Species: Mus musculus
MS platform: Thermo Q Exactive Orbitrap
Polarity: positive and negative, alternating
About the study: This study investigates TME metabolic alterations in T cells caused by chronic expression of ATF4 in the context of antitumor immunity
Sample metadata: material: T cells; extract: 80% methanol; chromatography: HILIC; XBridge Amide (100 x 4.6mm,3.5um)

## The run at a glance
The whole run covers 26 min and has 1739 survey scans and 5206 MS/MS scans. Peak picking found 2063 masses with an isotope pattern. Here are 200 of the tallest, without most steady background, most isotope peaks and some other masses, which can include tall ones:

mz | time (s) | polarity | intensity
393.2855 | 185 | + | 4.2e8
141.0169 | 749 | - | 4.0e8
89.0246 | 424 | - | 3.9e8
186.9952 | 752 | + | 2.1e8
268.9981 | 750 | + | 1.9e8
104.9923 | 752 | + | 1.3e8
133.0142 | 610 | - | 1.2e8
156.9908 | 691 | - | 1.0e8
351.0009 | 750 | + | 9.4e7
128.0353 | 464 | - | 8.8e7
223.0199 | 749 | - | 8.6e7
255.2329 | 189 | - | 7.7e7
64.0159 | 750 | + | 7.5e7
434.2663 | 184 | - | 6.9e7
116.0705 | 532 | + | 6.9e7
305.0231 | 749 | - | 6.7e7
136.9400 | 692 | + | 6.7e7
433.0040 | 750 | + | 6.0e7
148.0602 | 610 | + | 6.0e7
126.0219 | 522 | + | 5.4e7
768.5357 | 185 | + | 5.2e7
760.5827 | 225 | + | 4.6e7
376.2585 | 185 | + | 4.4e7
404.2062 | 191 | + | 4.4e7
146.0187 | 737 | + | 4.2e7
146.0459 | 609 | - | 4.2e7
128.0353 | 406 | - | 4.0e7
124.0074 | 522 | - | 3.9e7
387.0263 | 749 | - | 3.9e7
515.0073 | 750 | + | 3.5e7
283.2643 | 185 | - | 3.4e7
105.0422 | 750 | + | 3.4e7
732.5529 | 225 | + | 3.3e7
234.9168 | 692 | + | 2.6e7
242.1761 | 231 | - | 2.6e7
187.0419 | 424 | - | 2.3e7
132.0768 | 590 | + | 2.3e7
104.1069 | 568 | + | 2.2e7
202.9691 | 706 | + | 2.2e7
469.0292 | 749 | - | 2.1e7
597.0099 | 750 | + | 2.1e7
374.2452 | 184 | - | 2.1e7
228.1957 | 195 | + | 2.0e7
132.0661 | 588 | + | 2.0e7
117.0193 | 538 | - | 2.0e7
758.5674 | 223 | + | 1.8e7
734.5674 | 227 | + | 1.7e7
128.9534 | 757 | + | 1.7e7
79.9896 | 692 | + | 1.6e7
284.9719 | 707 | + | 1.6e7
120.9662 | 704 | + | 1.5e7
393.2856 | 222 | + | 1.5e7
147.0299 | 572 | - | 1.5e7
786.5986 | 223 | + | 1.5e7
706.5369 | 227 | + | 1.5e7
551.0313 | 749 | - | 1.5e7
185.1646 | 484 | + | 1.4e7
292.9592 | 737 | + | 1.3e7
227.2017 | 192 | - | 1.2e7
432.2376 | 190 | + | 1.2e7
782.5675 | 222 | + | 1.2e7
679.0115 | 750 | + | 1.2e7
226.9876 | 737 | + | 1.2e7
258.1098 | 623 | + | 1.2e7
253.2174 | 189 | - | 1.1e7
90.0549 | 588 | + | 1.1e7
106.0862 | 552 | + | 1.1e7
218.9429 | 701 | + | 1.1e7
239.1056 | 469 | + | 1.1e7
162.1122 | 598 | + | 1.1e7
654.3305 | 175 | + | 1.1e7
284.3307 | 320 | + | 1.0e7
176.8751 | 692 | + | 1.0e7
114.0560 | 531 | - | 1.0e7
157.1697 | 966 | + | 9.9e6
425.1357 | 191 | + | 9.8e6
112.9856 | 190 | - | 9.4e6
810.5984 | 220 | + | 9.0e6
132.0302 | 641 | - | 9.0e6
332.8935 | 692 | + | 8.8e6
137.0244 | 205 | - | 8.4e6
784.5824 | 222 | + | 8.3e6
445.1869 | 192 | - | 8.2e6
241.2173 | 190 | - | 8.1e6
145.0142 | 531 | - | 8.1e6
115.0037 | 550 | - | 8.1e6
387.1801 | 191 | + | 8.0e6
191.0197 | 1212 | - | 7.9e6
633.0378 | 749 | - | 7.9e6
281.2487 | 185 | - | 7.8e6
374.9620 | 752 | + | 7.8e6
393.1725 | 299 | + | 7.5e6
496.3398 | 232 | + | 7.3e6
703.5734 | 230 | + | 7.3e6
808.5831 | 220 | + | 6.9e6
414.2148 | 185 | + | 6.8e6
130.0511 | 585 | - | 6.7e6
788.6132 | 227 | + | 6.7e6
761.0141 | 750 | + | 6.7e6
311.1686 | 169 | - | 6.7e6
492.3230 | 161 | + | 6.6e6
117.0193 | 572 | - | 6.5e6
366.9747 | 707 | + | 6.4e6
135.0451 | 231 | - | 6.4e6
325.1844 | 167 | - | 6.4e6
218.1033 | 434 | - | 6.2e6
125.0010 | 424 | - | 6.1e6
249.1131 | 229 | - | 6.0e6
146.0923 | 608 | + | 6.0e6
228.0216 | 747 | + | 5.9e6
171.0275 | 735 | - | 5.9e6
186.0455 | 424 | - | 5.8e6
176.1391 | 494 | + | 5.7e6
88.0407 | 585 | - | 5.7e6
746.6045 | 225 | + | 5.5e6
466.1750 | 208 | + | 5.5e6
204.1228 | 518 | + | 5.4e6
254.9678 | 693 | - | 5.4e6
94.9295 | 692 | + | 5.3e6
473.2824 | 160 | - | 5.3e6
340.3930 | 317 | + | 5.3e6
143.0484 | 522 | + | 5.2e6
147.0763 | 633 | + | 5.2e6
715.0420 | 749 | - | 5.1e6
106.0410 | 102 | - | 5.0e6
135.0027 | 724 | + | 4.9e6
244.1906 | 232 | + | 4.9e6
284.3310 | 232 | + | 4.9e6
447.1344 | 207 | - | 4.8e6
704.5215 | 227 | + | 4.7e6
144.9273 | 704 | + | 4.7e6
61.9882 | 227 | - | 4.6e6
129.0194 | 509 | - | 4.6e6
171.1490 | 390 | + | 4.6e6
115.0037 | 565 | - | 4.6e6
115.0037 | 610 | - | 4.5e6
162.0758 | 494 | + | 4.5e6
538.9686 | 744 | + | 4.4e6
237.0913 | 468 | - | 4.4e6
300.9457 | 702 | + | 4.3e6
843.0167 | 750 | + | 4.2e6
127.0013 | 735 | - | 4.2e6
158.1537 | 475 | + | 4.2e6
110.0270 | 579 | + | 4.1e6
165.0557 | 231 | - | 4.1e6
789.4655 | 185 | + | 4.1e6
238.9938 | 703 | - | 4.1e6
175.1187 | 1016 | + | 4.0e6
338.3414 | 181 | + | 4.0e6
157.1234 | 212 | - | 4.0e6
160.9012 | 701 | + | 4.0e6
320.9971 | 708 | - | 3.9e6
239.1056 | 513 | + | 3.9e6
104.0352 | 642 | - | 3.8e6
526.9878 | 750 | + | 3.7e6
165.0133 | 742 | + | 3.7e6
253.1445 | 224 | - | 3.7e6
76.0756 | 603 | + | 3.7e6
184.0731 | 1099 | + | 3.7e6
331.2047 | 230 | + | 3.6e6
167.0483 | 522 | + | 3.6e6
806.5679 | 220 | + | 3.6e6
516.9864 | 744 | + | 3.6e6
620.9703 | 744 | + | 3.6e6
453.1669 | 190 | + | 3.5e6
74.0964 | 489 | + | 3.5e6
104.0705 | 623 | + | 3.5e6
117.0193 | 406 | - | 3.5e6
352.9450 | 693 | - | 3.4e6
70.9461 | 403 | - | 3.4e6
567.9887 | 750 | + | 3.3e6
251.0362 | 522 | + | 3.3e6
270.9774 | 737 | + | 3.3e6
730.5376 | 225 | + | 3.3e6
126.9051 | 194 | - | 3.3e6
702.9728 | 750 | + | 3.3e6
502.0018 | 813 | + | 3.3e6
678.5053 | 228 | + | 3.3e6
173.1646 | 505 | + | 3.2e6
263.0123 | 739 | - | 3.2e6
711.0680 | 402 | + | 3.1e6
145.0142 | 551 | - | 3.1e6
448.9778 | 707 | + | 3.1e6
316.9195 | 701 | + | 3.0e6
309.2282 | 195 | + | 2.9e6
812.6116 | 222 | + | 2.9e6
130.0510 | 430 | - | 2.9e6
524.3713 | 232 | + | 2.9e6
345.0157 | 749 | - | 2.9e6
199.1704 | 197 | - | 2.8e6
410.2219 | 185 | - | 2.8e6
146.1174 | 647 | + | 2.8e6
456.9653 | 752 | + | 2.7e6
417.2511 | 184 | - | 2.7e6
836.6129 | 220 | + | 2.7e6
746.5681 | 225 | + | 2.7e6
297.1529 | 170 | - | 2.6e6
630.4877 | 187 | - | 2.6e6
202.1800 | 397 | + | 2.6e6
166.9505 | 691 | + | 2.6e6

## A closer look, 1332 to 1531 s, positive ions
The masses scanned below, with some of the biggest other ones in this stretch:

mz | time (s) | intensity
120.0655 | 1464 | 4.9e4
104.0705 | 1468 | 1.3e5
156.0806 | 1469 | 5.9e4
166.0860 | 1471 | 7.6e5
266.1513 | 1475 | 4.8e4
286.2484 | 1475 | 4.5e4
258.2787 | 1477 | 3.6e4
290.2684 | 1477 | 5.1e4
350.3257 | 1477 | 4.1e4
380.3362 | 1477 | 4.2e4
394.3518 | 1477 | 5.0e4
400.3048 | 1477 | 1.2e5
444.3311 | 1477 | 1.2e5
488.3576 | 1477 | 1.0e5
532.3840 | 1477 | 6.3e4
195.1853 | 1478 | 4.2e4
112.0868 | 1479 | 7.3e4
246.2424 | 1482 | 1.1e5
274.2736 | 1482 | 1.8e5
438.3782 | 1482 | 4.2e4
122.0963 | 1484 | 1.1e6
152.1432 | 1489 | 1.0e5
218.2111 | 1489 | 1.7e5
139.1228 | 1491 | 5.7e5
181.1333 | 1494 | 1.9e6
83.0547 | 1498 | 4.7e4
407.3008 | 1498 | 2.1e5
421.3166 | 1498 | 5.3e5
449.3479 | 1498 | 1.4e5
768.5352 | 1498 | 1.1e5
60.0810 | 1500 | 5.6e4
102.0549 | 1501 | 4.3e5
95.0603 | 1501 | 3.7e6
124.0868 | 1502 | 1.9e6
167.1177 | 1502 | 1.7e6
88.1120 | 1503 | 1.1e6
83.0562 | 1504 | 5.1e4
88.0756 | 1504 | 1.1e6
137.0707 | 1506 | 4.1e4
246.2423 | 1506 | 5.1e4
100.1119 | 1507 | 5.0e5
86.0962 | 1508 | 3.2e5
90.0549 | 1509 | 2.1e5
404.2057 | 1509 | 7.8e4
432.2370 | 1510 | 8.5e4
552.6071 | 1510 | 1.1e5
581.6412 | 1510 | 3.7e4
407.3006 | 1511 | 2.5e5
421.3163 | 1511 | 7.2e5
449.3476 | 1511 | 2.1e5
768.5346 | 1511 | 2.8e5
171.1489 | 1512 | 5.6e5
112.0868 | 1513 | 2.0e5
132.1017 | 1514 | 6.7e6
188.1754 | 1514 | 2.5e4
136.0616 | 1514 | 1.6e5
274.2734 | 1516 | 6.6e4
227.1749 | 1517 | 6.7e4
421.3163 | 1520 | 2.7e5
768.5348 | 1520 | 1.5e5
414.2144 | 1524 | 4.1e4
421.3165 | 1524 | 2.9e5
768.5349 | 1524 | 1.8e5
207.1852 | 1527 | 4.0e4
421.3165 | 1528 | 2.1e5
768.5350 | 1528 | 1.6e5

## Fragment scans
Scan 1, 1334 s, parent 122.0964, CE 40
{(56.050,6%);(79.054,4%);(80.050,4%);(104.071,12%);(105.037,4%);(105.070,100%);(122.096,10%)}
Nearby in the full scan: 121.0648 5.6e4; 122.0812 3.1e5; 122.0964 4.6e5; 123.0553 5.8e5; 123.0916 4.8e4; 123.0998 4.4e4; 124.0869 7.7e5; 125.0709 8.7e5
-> Composition C8H12N+; not identified further. Class: Benzene and substituted derivatives.
Fragment ions:
  122.096 precursor
  105.070 C8H9+
  56.050 C3H6N+

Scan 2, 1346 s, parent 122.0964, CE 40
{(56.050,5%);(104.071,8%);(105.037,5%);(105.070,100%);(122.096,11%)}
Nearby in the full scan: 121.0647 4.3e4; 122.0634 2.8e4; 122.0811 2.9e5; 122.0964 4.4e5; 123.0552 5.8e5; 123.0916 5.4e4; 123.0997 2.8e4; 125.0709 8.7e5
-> Composition C8H12N+; not identified further. Class: Benzene and substituted derivatives.
Fragment ions:
  122.096 precursor
  105.070 C8H9+
  56.050 C3H6N+

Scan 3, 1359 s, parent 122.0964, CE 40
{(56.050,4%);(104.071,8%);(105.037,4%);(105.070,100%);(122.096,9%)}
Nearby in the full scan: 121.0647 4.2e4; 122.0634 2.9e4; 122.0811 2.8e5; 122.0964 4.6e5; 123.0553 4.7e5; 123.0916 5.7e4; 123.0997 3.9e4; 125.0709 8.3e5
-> Composition C8H12N+; not identified further. Class: Benzene and substituted derivatives.
Fragment ions:
  122.096 precursor
  105.070 C8H9+
  56.050 C3H6N+

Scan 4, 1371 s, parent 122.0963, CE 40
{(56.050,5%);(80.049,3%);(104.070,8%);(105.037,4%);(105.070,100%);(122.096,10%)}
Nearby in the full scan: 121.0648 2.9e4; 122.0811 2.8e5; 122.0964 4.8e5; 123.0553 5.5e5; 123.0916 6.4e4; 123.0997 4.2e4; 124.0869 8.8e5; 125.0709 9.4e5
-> Composition C8H12N+; not identified further. Class: Benzene and substituted derivatives.
Fragment ions:
  122.096 precursor
  105.070 C8H9+
  56.050 C3H6N+

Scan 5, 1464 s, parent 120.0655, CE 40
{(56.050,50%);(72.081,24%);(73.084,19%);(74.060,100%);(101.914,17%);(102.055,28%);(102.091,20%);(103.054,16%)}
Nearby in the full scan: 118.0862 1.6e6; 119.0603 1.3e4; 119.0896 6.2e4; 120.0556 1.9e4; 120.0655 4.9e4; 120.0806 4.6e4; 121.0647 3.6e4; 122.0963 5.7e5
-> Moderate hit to threonine, CC(O)C(N)C(=O)O; C4H9NO3 as [M+H]+. The formula is firmer than the structure. The isomer N-Methylserine (CNC(CO)C(=O)O) fits about as well. Belongs to Carboxylic acids and derivatives.
Fragment ions:
  102.055 C4H8NO2+
  74.060 C3H8NO+
  56.050 C3H6N+

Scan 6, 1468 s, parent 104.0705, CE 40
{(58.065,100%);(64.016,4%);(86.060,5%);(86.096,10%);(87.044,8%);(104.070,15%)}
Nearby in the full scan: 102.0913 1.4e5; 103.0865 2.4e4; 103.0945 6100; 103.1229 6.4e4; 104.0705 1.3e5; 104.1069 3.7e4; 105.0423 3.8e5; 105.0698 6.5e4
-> Likely formula C4H9NO2 ([M+H]+, ion C4H10NO2+). Class: Carboxylic acids and derivatives.
Fragment ions:
  104.070 precursor
  87.044 C4H7O2+
  86.060 C4H8NO+
  58.065 C3H8N+

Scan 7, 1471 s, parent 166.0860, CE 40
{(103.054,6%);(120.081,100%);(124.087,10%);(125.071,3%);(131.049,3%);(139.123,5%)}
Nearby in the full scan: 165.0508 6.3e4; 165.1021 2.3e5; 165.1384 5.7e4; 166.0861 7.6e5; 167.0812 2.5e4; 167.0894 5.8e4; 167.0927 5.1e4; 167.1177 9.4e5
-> Phenylalanine, NC(Cc1ccccc1)C(=O)O; C9H11NO2, [M+H]+. No standard was run. Class: Carboxylic acids and derivatives.
Fragment ions:
  120.081 C8H10N+ phenylalanine immonium
  103.054 C8H7+
Chance of each structure for C9H11NO2 [M+H]+:
  Phenylalanine, NC(Cc1ccccc1)C(=O)O: 0.93
  none of these: 0.07

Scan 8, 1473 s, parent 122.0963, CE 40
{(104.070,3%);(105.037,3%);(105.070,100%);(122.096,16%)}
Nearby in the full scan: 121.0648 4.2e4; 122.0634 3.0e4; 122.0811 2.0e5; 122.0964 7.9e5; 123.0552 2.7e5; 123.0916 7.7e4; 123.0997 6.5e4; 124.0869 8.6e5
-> Composition C8H12N+; not identified further. Class: Benzene and substituted derivatives.
Fragment ions:
  122.096 precursor
  105.070 C8H9+

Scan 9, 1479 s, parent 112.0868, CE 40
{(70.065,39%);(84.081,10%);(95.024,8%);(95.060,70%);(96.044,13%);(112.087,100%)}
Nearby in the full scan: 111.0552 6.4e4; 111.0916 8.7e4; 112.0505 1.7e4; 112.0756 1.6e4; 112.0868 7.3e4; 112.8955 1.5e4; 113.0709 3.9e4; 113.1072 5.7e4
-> Likely formula C5H9N3 ([M+H]+, ion C5H10N3+).
Fragment ions:
  112.087 precursor
  95.060 C5H7N2+
  70.065 C4H8N+
Chance of each structure for C5H9N3 [M+H]+:
  Histamine, NCCc1c[nH]cn1: 0.28
  2,5-dihydropyrrole-1-carboximidamide, N=C(N)N1CC=CC1: 0.13
  none of these: 0.59

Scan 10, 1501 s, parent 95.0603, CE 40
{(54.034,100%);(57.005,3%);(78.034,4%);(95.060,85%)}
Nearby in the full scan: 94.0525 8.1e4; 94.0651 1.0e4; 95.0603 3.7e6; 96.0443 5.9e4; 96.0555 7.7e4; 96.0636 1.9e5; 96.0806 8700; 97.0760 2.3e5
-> Composition C5H7N2+; not identified further.
Fragment ions:
  95.060 precursor
  78.034 C5H4N+
  54.034 C3H4N+

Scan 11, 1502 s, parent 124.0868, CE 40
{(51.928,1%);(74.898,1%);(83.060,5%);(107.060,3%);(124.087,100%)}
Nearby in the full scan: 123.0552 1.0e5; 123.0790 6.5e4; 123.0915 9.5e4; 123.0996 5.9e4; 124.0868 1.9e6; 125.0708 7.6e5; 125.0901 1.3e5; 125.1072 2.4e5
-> Composition C6H10N3+; not identified further. Possibly formed in the source.
Fragment ions:
  124.087 precursor
  107.060 C6H7N2+
  83.060 C4H7N2+

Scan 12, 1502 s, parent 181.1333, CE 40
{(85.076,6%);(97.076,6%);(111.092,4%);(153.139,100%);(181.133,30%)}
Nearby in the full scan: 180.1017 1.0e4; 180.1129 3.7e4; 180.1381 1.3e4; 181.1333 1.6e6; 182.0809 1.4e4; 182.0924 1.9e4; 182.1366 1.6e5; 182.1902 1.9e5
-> Composition C10H17N2O+; not identified further.
Fragment ions:
  181.133 precursor
  153.139 C9H17N2+
  111.092 C6H11N2+
  97.076 C5H9N2+
  85.076 C4H9N2+
Chance of each structure for C10H18N2O2 [M+H-H2O]+:
  2-(3-cyanopropylamino)-4-methylpentanoic acid, CC(C)CC(NCCCC#N)C(=O)O: 0.28
  none of these: 0.72

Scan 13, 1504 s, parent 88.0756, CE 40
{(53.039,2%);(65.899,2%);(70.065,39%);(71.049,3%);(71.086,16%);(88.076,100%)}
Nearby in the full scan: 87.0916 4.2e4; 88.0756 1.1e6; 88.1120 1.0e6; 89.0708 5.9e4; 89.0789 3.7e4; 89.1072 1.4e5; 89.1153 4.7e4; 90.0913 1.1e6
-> Likely formula C4H9NO ([M+H]+, ion C4H10NO+).
Fragment ions:
  88.076 precursor
  71.049 C4H7O+
  70.065 C4H8N+
  53.039 C4H5+

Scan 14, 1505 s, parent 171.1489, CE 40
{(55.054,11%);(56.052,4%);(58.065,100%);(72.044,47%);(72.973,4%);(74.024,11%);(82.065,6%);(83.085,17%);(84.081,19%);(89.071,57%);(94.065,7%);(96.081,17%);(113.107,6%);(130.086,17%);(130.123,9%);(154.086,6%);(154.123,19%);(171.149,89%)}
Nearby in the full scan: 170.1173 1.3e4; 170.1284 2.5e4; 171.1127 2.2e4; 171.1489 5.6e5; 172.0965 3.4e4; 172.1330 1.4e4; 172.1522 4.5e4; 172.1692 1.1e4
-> Likely formula C9H18N2O ([M+H]+, ion C9H19N2O+).
Fragment ions:
  171.149 precursor
  154.123 C9H16NO+
  130.123 C7H16NO+
  113.107 C6H13N2+
  96.081 C6H10N+
  94.065 C6H8N+
  89.071 C3H9N2O+
  84.081 C5H10N+
  83.085 C6H11+
  82.065 C5H8N+
  72.044 C3H6NO+
  58.065 C3H8N+
  55.054 C4H7+
Chance of each structure for C9H18N2O [M+H]+:
  CC1(C)CC(=NO)CC(C)(C)N1: 0.10
  none of these: 0.90

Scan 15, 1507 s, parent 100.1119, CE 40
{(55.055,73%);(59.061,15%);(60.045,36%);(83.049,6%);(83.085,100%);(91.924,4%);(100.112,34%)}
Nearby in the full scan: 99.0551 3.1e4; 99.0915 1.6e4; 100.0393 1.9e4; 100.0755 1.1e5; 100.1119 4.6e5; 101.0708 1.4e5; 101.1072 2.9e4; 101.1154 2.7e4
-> Composition C6H14N+; not identified further. Class: Organonitrogen compounds.
Fragment ions:
  100.112 precursor
  83.085 C6H11+
  55.055 C4H7+

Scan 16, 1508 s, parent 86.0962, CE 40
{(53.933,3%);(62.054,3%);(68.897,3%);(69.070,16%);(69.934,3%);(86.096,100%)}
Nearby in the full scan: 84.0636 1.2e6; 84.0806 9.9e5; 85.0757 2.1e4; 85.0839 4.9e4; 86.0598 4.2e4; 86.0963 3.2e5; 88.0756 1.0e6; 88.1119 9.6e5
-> Composition C5H12N+; not identified further.
Fragment ions:
  86.096 precursor
  69.070 C5H9+

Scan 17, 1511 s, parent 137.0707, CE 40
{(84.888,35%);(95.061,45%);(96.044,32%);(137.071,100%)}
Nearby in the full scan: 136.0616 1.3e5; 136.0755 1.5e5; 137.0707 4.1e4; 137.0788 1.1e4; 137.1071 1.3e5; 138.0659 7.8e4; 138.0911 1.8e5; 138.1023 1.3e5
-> Composition C7H9N2O+; not identified further.
Fragment ions:
  137.071 precursor
  96.044 C5H6NO+
  95.061 C5H7N2+

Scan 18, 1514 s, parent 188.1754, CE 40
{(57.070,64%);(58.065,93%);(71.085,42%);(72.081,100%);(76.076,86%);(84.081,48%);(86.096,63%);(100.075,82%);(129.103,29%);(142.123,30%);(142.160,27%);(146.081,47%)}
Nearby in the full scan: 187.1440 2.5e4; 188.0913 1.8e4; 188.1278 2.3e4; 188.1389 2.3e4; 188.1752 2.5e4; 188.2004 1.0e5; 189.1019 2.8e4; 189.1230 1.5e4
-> Composition C9H22N3O+; not identified further.
Fragment ions:
  142.123 C8H16NO+
  129.103 C6H13N2O+
  100.075 C5H10NO+
  86.096 C5H12N+
  84.081 C5H10N+
  76.076 C3H10NO+
  72.081 C4H10N+
  71.085 C5H11+
  58.065 C3H8N+
  57.070 C4H9+

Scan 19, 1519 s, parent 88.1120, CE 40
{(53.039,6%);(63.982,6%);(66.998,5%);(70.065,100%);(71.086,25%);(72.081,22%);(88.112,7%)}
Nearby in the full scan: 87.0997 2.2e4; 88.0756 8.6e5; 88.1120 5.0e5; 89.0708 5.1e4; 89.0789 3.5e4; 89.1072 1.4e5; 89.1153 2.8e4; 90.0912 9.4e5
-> Composition C5H14N+; not identified further. A better scan would help confirm this. The spectrum may be mixed.

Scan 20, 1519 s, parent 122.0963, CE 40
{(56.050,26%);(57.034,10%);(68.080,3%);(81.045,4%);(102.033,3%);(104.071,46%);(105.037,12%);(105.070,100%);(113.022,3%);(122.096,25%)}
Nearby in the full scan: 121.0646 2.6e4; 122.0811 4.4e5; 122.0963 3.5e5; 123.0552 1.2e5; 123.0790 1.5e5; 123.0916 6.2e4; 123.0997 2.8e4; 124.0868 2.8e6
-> Likely formula C8H11N ([M+H]+, ion C8H12N+). Class: Benzene and substituted derivatives. The spectrum may be mixed.
Fragment ions:
  122.096 precursor
  105.070 C8H9+
  56.050 C3H6N+
Chance of each structure for C8H11N [M+H]+:
  Phenethylamine, NCCc1ccccc1: 0.27
  2,6-Xylidine, Cc1cccc(C)c1N: 0.04
  none of these: 0.69

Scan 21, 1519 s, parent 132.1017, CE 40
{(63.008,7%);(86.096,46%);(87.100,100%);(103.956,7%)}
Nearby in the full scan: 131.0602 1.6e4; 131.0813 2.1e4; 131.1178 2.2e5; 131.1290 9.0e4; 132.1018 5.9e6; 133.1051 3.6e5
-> Likely formula C6H13NO2 ([M+H]+, ion C6H14NO2+). Some main peaks are unassigned, so the spectrum may be mixed.

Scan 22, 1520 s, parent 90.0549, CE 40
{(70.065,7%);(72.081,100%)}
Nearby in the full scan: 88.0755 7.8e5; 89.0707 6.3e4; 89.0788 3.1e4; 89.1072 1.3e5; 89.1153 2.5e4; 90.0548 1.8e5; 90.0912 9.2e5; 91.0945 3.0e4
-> Composition C3H8NO2+; not identified further. Some main peaks are unassigned, so the spectrum may be mixed. The spectrum may be mixed.

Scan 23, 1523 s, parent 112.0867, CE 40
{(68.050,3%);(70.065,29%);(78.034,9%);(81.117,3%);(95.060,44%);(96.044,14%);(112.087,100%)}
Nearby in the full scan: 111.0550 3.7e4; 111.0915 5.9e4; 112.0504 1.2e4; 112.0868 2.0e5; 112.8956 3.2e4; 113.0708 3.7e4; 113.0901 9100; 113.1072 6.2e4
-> Likely formula C5H9N3 ([M+H]+, ion C5H10N3+).
Fragment ions:
  112.087 precursor
  95.060 C5H7N2+
  70.065 C4H8N+
  68.050 C4H6N+
Chance of each structure for C5H9N3 [M+H]+:
  2,5-dihydropyrrole-1-carboximidamide, N=C(N)N1CC=CC1: 0.09
  5-imino-3,4-dihydro-2H-pyridin-6-amine, N=C1CCCN=C1N: 0.06
  none of these: 0.85

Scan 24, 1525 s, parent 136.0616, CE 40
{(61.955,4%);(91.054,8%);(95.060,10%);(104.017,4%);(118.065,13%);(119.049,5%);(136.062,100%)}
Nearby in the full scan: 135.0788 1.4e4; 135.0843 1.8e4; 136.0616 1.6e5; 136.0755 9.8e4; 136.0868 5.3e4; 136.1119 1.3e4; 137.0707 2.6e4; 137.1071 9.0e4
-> Tentative composition C5H6N5+. The spectrum may be mixed.

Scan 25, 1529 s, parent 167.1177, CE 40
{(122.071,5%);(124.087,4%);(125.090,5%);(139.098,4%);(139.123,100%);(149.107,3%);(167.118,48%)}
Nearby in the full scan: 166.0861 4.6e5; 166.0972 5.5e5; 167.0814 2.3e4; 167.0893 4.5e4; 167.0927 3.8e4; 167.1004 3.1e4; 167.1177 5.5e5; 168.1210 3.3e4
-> Tentative composition C9H15N2O+. This spectrum alone may not be enough to confirm it.
Fragment ions:
  167.118 precursor
  139.123 C8H15N2+

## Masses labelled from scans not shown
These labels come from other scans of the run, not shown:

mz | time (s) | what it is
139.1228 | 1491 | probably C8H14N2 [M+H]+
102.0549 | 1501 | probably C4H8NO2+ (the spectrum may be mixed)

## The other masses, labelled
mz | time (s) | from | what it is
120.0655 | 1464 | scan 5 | tentatively threonine or an isomer, C4H9NO3 [M+H]+
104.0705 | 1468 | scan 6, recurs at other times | probably C4H9NO2 [M+H]+ (perhaps background, or a peak's tail)
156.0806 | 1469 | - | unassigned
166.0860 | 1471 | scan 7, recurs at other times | Phenylalanine, C9H11NO2 [M+H]+ (perhaps background, or a peak's tail)
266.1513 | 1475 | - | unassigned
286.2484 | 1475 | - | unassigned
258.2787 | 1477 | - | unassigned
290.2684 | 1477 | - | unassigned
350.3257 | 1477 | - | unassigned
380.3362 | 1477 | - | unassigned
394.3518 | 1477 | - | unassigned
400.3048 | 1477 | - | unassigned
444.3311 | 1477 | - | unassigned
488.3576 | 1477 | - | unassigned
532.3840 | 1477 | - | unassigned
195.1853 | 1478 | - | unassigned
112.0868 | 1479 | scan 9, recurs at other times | probably C5H9N3 [M+H]+ (perhaps background, or a peak's tail)
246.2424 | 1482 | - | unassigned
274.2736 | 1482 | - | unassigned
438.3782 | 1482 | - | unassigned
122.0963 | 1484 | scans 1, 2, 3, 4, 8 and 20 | probably C8H11N [M+H]+ (the spectrum may be mixed)
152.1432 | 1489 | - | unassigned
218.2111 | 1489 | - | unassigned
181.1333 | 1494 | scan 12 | C10H17N2O+
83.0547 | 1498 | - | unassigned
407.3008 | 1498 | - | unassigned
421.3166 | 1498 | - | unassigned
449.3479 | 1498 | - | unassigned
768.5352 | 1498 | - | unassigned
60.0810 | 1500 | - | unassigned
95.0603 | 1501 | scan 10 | C5H7N2+
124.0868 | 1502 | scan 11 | C6H10N3+
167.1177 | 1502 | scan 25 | tentatively C9H15N2O+
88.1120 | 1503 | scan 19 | probably C5H14N+ (the spectrum may be mixed)
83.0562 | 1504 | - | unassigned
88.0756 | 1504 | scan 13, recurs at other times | probably C4H9NO [M+H]+ (perhaps background, or a peak's tail)
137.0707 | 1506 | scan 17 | C7H9N2O+
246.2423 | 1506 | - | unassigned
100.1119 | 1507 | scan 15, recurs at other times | C6H14N+ (perhaps background, or a peak's tail)
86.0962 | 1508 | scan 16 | C5H12N+
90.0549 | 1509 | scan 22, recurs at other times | probably C3H8NO2+ (the spectrum may be mixed) (perhaps background, or a peak's tail)
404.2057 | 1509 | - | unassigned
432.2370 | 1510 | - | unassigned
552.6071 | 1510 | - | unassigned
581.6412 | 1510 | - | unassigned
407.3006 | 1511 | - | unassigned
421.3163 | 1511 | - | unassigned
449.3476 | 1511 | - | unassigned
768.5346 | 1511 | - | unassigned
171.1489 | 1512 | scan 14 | probably C9H18N2O [M+H]+
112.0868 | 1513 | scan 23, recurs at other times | probably C5H9N3 [M+H]+ (perhaps background, or a peak's tail)
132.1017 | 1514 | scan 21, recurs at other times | probably C6H13NO2 [M+H]+ (the spectrum may be mixed) (perhaps background, or a peak's tail)
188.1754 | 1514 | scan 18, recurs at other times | C9H22N3O+ (perhaps background, or a peak's tail)
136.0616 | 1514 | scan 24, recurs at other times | tentatively C5H6N5+ (the spectrum may be mixed) (perhaps background, or a peak's tail)
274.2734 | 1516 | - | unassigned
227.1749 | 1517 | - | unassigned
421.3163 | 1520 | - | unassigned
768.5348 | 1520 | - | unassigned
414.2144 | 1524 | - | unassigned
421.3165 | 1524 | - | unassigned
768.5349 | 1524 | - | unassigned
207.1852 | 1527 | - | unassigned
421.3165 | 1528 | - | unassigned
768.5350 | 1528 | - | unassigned